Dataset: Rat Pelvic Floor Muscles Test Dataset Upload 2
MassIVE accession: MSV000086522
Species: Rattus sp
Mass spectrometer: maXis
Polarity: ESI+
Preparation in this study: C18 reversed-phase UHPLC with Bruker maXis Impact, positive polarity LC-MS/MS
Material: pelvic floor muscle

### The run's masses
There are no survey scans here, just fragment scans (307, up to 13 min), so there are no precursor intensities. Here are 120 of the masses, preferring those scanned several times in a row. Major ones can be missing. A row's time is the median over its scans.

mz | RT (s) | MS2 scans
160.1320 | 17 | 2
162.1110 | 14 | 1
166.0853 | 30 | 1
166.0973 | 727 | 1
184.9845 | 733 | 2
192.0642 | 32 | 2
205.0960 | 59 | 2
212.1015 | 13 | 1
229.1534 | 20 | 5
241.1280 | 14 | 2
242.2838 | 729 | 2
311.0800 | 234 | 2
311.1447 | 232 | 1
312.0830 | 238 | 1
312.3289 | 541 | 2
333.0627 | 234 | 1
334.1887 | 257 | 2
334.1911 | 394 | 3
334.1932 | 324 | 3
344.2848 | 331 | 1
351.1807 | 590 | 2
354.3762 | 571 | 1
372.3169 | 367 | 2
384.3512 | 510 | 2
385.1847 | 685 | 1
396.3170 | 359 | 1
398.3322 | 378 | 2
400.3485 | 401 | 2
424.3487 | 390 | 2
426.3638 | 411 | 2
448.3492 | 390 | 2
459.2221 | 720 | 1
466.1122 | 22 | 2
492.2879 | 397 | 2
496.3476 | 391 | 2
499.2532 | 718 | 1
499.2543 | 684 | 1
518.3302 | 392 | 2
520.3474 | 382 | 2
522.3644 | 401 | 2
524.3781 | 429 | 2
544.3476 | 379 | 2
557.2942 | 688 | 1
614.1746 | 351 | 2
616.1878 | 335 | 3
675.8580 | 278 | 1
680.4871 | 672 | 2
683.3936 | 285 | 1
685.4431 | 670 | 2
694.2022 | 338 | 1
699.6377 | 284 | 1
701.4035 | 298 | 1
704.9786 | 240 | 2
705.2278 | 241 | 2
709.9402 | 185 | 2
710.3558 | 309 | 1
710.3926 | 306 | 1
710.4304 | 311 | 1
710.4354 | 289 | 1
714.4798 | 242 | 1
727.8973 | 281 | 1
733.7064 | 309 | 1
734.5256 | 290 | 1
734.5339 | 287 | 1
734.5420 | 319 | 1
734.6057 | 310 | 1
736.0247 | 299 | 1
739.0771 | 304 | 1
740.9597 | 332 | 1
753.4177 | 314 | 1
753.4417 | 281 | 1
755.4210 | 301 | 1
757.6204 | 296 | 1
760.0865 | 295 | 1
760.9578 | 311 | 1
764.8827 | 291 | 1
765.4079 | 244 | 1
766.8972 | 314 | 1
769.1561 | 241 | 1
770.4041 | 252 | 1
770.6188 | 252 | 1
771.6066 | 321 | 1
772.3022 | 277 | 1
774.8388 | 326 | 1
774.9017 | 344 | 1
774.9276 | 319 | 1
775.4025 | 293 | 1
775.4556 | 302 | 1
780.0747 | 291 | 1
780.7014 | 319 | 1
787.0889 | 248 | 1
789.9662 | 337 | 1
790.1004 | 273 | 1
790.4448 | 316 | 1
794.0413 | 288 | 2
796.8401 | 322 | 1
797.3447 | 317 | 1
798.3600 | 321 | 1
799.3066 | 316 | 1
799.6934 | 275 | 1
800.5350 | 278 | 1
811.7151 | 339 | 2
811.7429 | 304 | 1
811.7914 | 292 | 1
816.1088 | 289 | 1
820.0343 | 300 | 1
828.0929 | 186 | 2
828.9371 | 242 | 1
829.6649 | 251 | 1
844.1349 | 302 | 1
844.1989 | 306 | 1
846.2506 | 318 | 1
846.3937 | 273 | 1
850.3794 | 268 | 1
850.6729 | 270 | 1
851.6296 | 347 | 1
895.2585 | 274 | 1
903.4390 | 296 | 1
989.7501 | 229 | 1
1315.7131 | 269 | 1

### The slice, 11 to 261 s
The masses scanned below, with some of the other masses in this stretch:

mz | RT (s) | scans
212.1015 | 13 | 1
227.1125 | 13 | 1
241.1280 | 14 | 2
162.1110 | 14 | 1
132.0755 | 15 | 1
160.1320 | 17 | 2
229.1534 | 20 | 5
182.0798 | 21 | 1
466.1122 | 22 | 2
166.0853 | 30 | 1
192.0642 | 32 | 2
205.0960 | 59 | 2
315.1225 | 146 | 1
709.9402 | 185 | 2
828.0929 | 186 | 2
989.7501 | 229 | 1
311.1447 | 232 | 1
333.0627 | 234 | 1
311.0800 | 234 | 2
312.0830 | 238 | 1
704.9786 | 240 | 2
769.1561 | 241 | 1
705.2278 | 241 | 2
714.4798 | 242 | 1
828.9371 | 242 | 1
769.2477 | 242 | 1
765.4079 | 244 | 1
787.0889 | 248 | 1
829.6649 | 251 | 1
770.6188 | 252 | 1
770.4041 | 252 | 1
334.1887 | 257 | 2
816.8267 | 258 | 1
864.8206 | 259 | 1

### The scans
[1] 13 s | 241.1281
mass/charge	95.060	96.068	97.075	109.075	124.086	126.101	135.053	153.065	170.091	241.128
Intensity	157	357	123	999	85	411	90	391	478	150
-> C10H16N4O3, seen as [M+H]+. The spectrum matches Anserine, Cn1cncc1CC(N=C(O)CCN)C(=O)O (MSI level 2). Compound class: Organic acids and derivatives / Peptidomimetics.
Peak formulas, by exact mass: 95.060 C5H7N2+; 97.075 C5H9N2+; 109.075 C6H9N2+; 124.086 C6H10N3+; 126.101 C6H12N3+; 135.053 C7H7N2O+; 153.065 C7H9N2O2+ (loss of C3H8N2O); 170.091 C7H12N3O2+ (loss of C3H5NO); 241.128 precursor

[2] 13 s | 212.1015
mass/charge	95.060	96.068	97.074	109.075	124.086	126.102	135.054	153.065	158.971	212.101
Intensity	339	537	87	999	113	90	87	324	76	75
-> Likely N-Acetyl-3-methylhistidine, CC(=O)NC(Cc1cncn1C)C(=O)O (C9H13N3O3, [M+H]+). Likely class: Carboxylic acids and derivatives.
Peak formulas, by exact mass: 95.060 C5H7N2+; 97.074 C5H9N2+; 109.075 C6H9N2+; 124.086 C6H10N3+ (loss of C3H4O3); 126.102 C6H12N3+ (loss of C3H2O3); 135.054 C7H7N2O+ (loss of C2H7NO2); 153.065 C7H9N2O2+ (loss of C2H5NO); 212.101 precursor
Chance of each structure for C9H13N3O3 [M+H]+: N-Acetyl-3-methylhistidine, CC(=O)NC(Cc1cncn1C)C(=O)O 0.78; N-Acetyl-1-methyl-histidine, CC(=O)NC(Cc1cn(C)cn1)C(=O)O 0.03; not listed 0.19

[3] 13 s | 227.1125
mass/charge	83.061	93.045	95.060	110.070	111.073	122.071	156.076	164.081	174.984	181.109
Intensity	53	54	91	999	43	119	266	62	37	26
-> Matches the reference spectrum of Carnosine. Formula C9H14N4O3, ion [M+H]+, structure NCCC(O)=NC(Cc1cnc[nH]1)C(=O)O. A positional isomer or stereoisomer could give the same spectrum. Compound class: Organic acids and derivatives > Peptidomimetics.
Peak formulas, by exact mass: 83.061 C4H7N2+; 93.045 C5H5N2+; 95.060 C5H7N2+; 110.070 C5H8N3+ histidine immonium; 122.071 C6H8N3+; 156.076 C6H10N3O2+ (loss of C3H5NO); 164.081 C8H10N3O+ (loss of CH5NO2); 181.109 C8H13N4O+ (loss of CH2O2)

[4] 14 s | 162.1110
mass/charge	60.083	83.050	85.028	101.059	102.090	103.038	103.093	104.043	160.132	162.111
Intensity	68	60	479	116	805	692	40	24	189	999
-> Ion formula C7H16NO3+; adduct and structure open.
Peak formulas, by exact mass: 83.050 C5H7O+; 85.028 C4H5O2+; 101.059 C5H9O2+ (loss of C2H7NO); 102.090 C5H12NO+ (loss of C2H4O2); 103.038 C4H7O3+ (loss of C3H9N); 162.111 precursor

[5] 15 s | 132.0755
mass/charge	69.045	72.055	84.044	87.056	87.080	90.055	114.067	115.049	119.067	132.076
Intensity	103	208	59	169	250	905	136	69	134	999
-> [M+H]+, C4H9N3O2, NC(=N)N(C)CC(=O)O, Creatine [level 2] Isomers are not excluded. Belongs to Organic acids and derivatives / Carboxylic acids and derivatives.
Peak formulas, by exact mass: 69.045 C3H5N2+ (loss of CH5NO2); 87.056 C3H7N2O+ (loss of CH3NO); 90.055 C3H8NO2+ (loss of CH2N2); 132.076 precursor

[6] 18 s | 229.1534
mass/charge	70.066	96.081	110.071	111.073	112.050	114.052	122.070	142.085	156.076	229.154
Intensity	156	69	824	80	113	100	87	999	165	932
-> Likely Tmap, CC(C(=O)N1CCCC1C(=O)[O-])[N+](C)(C)C (C11H21N2O3, [M]+).
Peak formulas, by exact mass: 96.081 C6H10N+; 142.085 C7H12NO2+ (loss of C4H9NO); 229.154 precursor
Chance of each structure for C11H20N2O3 [M]+: Tmap, CC(C(=O)N1CCCC1C(=O)[O-])[N+](C)(C)C 0.76; not listed 0.24

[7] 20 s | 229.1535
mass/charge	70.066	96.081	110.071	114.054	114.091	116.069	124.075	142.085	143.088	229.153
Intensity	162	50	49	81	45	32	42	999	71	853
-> [M]+ of C11H21N2O3; best candidate, uncertain: Tmap, CC(C(=O)N1CCCC1C(=O)[O-])[N+](C)(C)C.
Peak formulas, by exact mass: 70.066 C4H8N+; 96.081 C6H10N+; 114.054 C5H8NO2+; 114.091 C6H12NO+; 124.075 C7H10NO+; 142.085 C7H12NO2+ (loss of C4H9NO); 229.153 precursor
Chance of each structure: Tmap, CC(C(=O)N1CCCC1C(=O)[O-])[N+](C)(C)C as [M]+ 0.68; C[N+](C)(C)CCC(=O)N1CCCC1C(=O)O as [M]+ (in silico) 0.03; not listed 0.29

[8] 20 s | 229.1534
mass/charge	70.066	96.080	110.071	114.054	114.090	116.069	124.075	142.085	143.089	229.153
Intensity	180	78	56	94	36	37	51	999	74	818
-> [M]+ of C11H21N2O3; best candidate, uncertain: Tmap, CC(C(=O)N1CCCC1C(=O)[O-])[N+](C)(C)C.
Peak formulas, by exact mass: 70.066 C4H8N+; 96.080 C6H10N+; 114.054 C5H8NO2+; 124.075 C7H10NO+; 142.085 C7H12NO2+ (loss of C4H9NO); 229.153 precursor
Chance of each structure: Tmap, CC(C(=O)N1CCCC1C(=O)[O-])[N+](C)(C)C as [M]+ 0.68; C[N+](C)(C)CCC(=O)N1CCCC1C(=O)O as [M]+ (in silico) 0.03; not listed 0.29

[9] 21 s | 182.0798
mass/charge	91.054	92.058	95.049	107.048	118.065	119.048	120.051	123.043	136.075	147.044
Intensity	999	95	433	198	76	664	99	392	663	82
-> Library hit: Tyrosine; C9H11NO3; [M+H]+; c1cc(CC(N)C(=O)O)ccc1O. Belongs to Carboxylic acids and derivatives.
Peak formulas, by exact mass: 91.054 C7H7+ benzyl/tropylium; 95.049 C6H7O+ (loss of C3H5NO2); 107.048 C7H7O+ hydroxybenzyl; 118.065 C8H8N+ (loss of CH2O2 + H2O); 119.048 C8H7O+ (loss of CH5NO2); 123.043 C7H7O2+ (loss of C2H5NO); 147.044 C9H7O2+ (loss of H2O + NH3)

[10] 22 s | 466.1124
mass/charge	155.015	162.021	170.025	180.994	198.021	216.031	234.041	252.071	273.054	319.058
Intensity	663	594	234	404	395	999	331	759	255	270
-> Likely formula C16H23N3O11S ([M+H]+, ion C16H24N3O11S+). Likely class: Carboxylic acids and derivatives.
Peak formulas, by exact mass: 155.015 C7H7O2S+; 162.021 C5H8NO3S+; 170.025 C7H8NO2S+; 180.994 C8H5O3S+; 198.021 C8H8NO3S+; 216.031 C8H10NO4S+; 234.041 C8H12NO5S+; 252.071 C8H14NO8+; 319.058 C11H15N2O7S+

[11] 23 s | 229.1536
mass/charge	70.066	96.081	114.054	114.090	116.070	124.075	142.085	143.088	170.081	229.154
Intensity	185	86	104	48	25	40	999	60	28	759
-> [M]+ of C11H21N2O3; best candidate, uncertain: Tmap, CC(C(=O)N1CCCC1C(=O)[O-])[N+](C)(C)C.
Peak formulas, by exact mass: 96.081 C6H10N+; 114.054 C5H8NO2+; 114.090 C6H12NO+; 142.085 C7H12NO2+ (loss of C4H9NO); 229.154 precursor
Chance of each structure: Tmap, CC(C(=O)N1CCCC1C(=O)[O-])[N+](C)(C)C as [M]+ 0.69; C[N+](C)(C)CCC(=O)N1CCCC1C(=O)O as [M]+ (in silico) 0.03; not listed 0.28

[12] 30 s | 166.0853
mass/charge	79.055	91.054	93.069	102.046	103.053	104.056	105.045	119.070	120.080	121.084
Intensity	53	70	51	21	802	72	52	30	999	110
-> C9H11NO2, seen as [M+H]+. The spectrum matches Phenylalanine, NC(Cc1ccccc1)C(=O)O (MSI level 2). Belongs to Organic acids and derivatives > Carboxylic acids and derivatives.
Peak formulas, by exact mass: 79.055 C6H7+ (loss of C3H5NO2); 91.054 C7H7+ benzyl/tropylium; 93.069 C7H9+ (loss of C2H3NO2); 103.053 C8H7+ (loss of CH5NO2)

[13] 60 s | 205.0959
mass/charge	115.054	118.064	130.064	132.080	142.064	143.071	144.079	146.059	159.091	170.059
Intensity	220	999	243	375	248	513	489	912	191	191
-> Tryptophan, C11H12N2O2, [M+H]+, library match (level 2). SMILES NC(Cc1c[nH]c2ccccc12)C(=O)O. Class: Organoheterocyclic compounds > Indoles and derivatives.
Peak formulas, by exact mass: 115.054 C9H7+ (loss of C2H6N2O2); 118.064 C8H8N+ (loss of C3H5NO2); 132.080 C9H10N+ (loss of C2H3NO2); 142.064 C10H8N+ (loss of CH5NO2); 144.079 C10H10N+ (loss of CH3NO2); 146.059 C9H8NO+ (loss of C2H5NO); 170.059 C11H8NO+ (loss of H2O + NH3)

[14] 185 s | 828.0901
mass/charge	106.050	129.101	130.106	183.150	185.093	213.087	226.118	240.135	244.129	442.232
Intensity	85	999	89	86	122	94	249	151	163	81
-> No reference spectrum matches. No confident formula.

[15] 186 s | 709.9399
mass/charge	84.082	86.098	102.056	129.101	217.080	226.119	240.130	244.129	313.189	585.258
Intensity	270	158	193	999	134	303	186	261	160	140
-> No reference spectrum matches. No confident formula. Low-mass fragments fit 84.082 C5H10N+.

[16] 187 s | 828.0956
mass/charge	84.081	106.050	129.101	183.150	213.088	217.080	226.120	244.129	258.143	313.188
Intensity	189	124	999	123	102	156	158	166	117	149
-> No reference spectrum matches. No confident formula. Low-mass fragments fit 106.050 C3H8NO3+, 84.081 C5H10N+.

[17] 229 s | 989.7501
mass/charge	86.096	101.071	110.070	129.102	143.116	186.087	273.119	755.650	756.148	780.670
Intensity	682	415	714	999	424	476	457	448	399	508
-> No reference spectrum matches. No confident formula. Low-mass fragments fit 101.071 C4H9N2O+, 86.096 C5H12N+.

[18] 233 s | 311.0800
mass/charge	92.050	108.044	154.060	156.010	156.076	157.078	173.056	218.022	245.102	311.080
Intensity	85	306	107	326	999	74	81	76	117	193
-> Likely Sulfadimethoxine, COc1cc(NS(=O)(=O)c2ccc(N)cc2)nc(OC)n1 (C12H14N4O4S, [M+H]+). Likely class: Benzene and substituted derivatives.
Peak formulas, by exact mass: 92.050 C6H6N+; 108.044 C6H6NO+; 154.060 C6H8N3O2+; 156.010 C6H6NO2S+; 156.076 C6H10N3O2+; 218.022 C6H8N3O4S+ (loss of C6H7N); 245.102 C12H13N4O2+ (loss of H2O2S); 311.080 precursor
Chance of each structure for C12H14N4O4S [M+H]+: Sulfadimethoxine, COc1cc(NS(=O)(=O)c2ccc(N)cc2)nc(OC)n1 0.79; sulphamoprine, COc1cc(OC)nc(NS(=O)(=O)c2ccc(N)cc2)n1 0.09; Sulfadoxine, COc1ncnc(NS(=O)(=O)c2ccc(N)cc2)c1OC 0.05; not listed 0.07

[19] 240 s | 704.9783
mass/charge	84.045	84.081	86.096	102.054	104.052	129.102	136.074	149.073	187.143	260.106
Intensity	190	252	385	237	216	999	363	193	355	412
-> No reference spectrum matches. No confident formula. Low-mass fragments fit 102.054 C4H8NO2+, 86.096 C5H12N+, 84.081 C5H10N+, 84.045 C4H6NO+.

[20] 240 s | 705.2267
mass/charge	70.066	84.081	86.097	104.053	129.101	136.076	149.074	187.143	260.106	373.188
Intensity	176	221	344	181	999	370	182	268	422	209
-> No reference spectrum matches. No confident formula. Low-mass fragments fit 86.097 C5H12N+, 84.081 C5H10N+, 70.066 C4H8N+.

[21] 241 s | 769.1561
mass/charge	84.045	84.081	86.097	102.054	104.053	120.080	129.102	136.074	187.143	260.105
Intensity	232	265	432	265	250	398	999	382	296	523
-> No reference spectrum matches. No confident formula. Low-mass fragments fit 102.054 C4H8NO2+, 84.081 C5H10N+.

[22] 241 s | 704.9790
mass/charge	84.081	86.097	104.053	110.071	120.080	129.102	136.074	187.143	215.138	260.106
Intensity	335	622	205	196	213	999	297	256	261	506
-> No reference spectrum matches. No confident formula. Low-mass fragments fit 86.097 C5H12N+, 84.081 C5H10N+.

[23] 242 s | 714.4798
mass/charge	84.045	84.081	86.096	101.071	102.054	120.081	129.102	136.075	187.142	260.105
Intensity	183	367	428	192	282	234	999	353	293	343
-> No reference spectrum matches. No confident formula. Low-mass fragments fit 102.054 C4H8NO2+, 101.071 C4H9N2O+, 86.096 C5H12N+, 84.081 C5H10N+, 84.045 C4H6NO+.

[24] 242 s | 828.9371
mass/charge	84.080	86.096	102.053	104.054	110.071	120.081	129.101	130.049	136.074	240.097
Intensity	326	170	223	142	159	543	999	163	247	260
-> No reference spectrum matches. No confident formula. Low-mass fragments fit 102.053 C4H8NO2+, 86.096 C5H12N+, 84.080 C5H10N+.

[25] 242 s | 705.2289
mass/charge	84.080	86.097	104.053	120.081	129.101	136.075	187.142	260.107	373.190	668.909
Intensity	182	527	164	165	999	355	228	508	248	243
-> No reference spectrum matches. No confident formula. Low-mass fragments fit 86.097 C5H12N+, 84.080 C5H10N+.

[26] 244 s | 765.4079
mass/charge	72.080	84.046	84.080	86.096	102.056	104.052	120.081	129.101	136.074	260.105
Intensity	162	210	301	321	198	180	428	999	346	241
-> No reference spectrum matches. No confident formula. Low-mass fragments fit 102.056 C4H8NO2+, 86.096 C5H12N+, 84.080 C5H10N+, 72.080 C4H10N+.

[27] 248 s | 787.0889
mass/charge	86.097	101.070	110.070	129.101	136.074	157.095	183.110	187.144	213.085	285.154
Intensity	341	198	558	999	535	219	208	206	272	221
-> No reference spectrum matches. No confident formula. Low-mass fragments fit 101.070 C4H9N2O+.

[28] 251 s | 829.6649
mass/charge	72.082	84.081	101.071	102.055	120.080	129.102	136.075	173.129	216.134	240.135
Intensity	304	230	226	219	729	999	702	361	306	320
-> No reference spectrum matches. No confident formula. Low-mass fragments fit 102.055 C4H8NO2+, 101.071 C4H9N2O+, 84.081 C5H10N+, 72.082 C4H10N+.

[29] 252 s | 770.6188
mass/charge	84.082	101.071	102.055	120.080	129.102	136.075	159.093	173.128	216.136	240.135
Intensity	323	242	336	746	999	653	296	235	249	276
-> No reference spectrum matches. No confident formula. Low-mass fragments fit 102.055 C4H8NO2+, 101.071 C4H9N2O+.

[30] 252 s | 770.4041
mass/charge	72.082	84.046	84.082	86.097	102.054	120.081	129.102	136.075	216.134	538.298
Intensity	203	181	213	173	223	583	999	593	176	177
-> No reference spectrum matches. No confident formula. Low-mass fragments fit 102.054 C4H8NO2+, 86.097 C5H12N+.

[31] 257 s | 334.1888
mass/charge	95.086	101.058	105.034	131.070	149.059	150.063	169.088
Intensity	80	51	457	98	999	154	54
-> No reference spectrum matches. No confident formula. Low-mass fragments fit 95.086 C7H11+.

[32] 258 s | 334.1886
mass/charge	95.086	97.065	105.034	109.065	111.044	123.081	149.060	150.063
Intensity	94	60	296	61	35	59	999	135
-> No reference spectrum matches. No confident formula. Low-mass fragments fit 123.081 C8H11O+, 97.065 C6H9O+, 95.086 C7H11+.

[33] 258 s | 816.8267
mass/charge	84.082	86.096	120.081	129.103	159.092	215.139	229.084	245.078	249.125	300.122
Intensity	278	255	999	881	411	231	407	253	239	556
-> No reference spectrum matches. No confident formula. Low-mass fragments fit 86.096 C5H12N+.

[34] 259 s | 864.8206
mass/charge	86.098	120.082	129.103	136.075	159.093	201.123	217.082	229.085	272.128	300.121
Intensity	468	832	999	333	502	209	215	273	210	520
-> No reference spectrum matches. No confident formula.

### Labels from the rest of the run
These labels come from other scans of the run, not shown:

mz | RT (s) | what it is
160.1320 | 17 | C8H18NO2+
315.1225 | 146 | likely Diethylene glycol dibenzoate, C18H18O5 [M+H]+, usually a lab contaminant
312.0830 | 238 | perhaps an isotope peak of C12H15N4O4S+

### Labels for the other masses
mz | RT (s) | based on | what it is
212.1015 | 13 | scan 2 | likely N-Acetyl-3-methylhistidine, C9H13N3O3 [M+H]+
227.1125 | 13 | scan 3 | putatively Carnosine, C9H14N4O3 [M+H]+
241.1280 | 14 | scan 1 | putatively Anserine, C10H16N4O3 [M+H]+
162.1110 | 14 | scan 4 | C7H16NO3+
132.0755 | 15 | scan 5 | putatively Creatine, C4H9N3O2 [M+H]+
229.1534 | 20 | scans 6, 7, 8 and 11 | likely Tmap, C11H21N2O3 [M]+
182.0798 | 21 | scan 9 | putatively Tyrosine, C9H11NO3 [M+H]+
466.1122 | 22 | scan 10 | probably C16H23N3O11S [M+H]+
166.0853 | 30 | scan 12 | putatively Phenylalanine, C9H11NO2 [M+H]+
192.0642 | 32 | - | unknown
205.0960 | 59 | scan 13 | putatively Tryptophan, C11H12N2O2 [M+H]+
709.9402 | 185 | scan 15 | unknown
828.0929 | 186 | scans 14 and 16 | unknown
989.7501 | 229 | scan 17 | unknown
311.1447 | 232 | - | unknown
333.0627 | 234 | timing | probably [M+Na]+ of the molecule that gives 311.0800 (likely Sulfadimethoxine), often an added standard
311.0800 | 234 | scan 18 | likely Sulfadimethoxine, C12H14N4O4S [M+H]+, often an added standard
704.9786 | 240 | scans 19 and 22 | unknown
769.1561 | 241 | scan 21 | unknown
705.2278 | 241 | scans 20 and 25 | unknown
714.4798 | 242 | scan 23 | unknown
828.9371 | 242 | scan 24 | unknown
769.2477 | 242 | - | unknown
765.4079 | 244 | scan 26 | unknown
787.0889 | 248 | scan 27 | unknown
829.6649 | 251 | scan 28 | unknown
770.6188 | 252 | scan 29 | unknown
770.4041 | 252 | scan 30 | unknown
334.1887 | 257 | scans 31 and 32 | unknown
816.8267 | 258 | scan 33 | unknown
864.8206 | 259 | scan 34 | unknown

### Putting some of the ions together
- At 234 s, 2 masses probably come from one molecule, likely Sulfadimethoxine (C12H14N4O4S), often an added standard: 311.0800 [M+H]+ and 333.0627 [M+Na]+.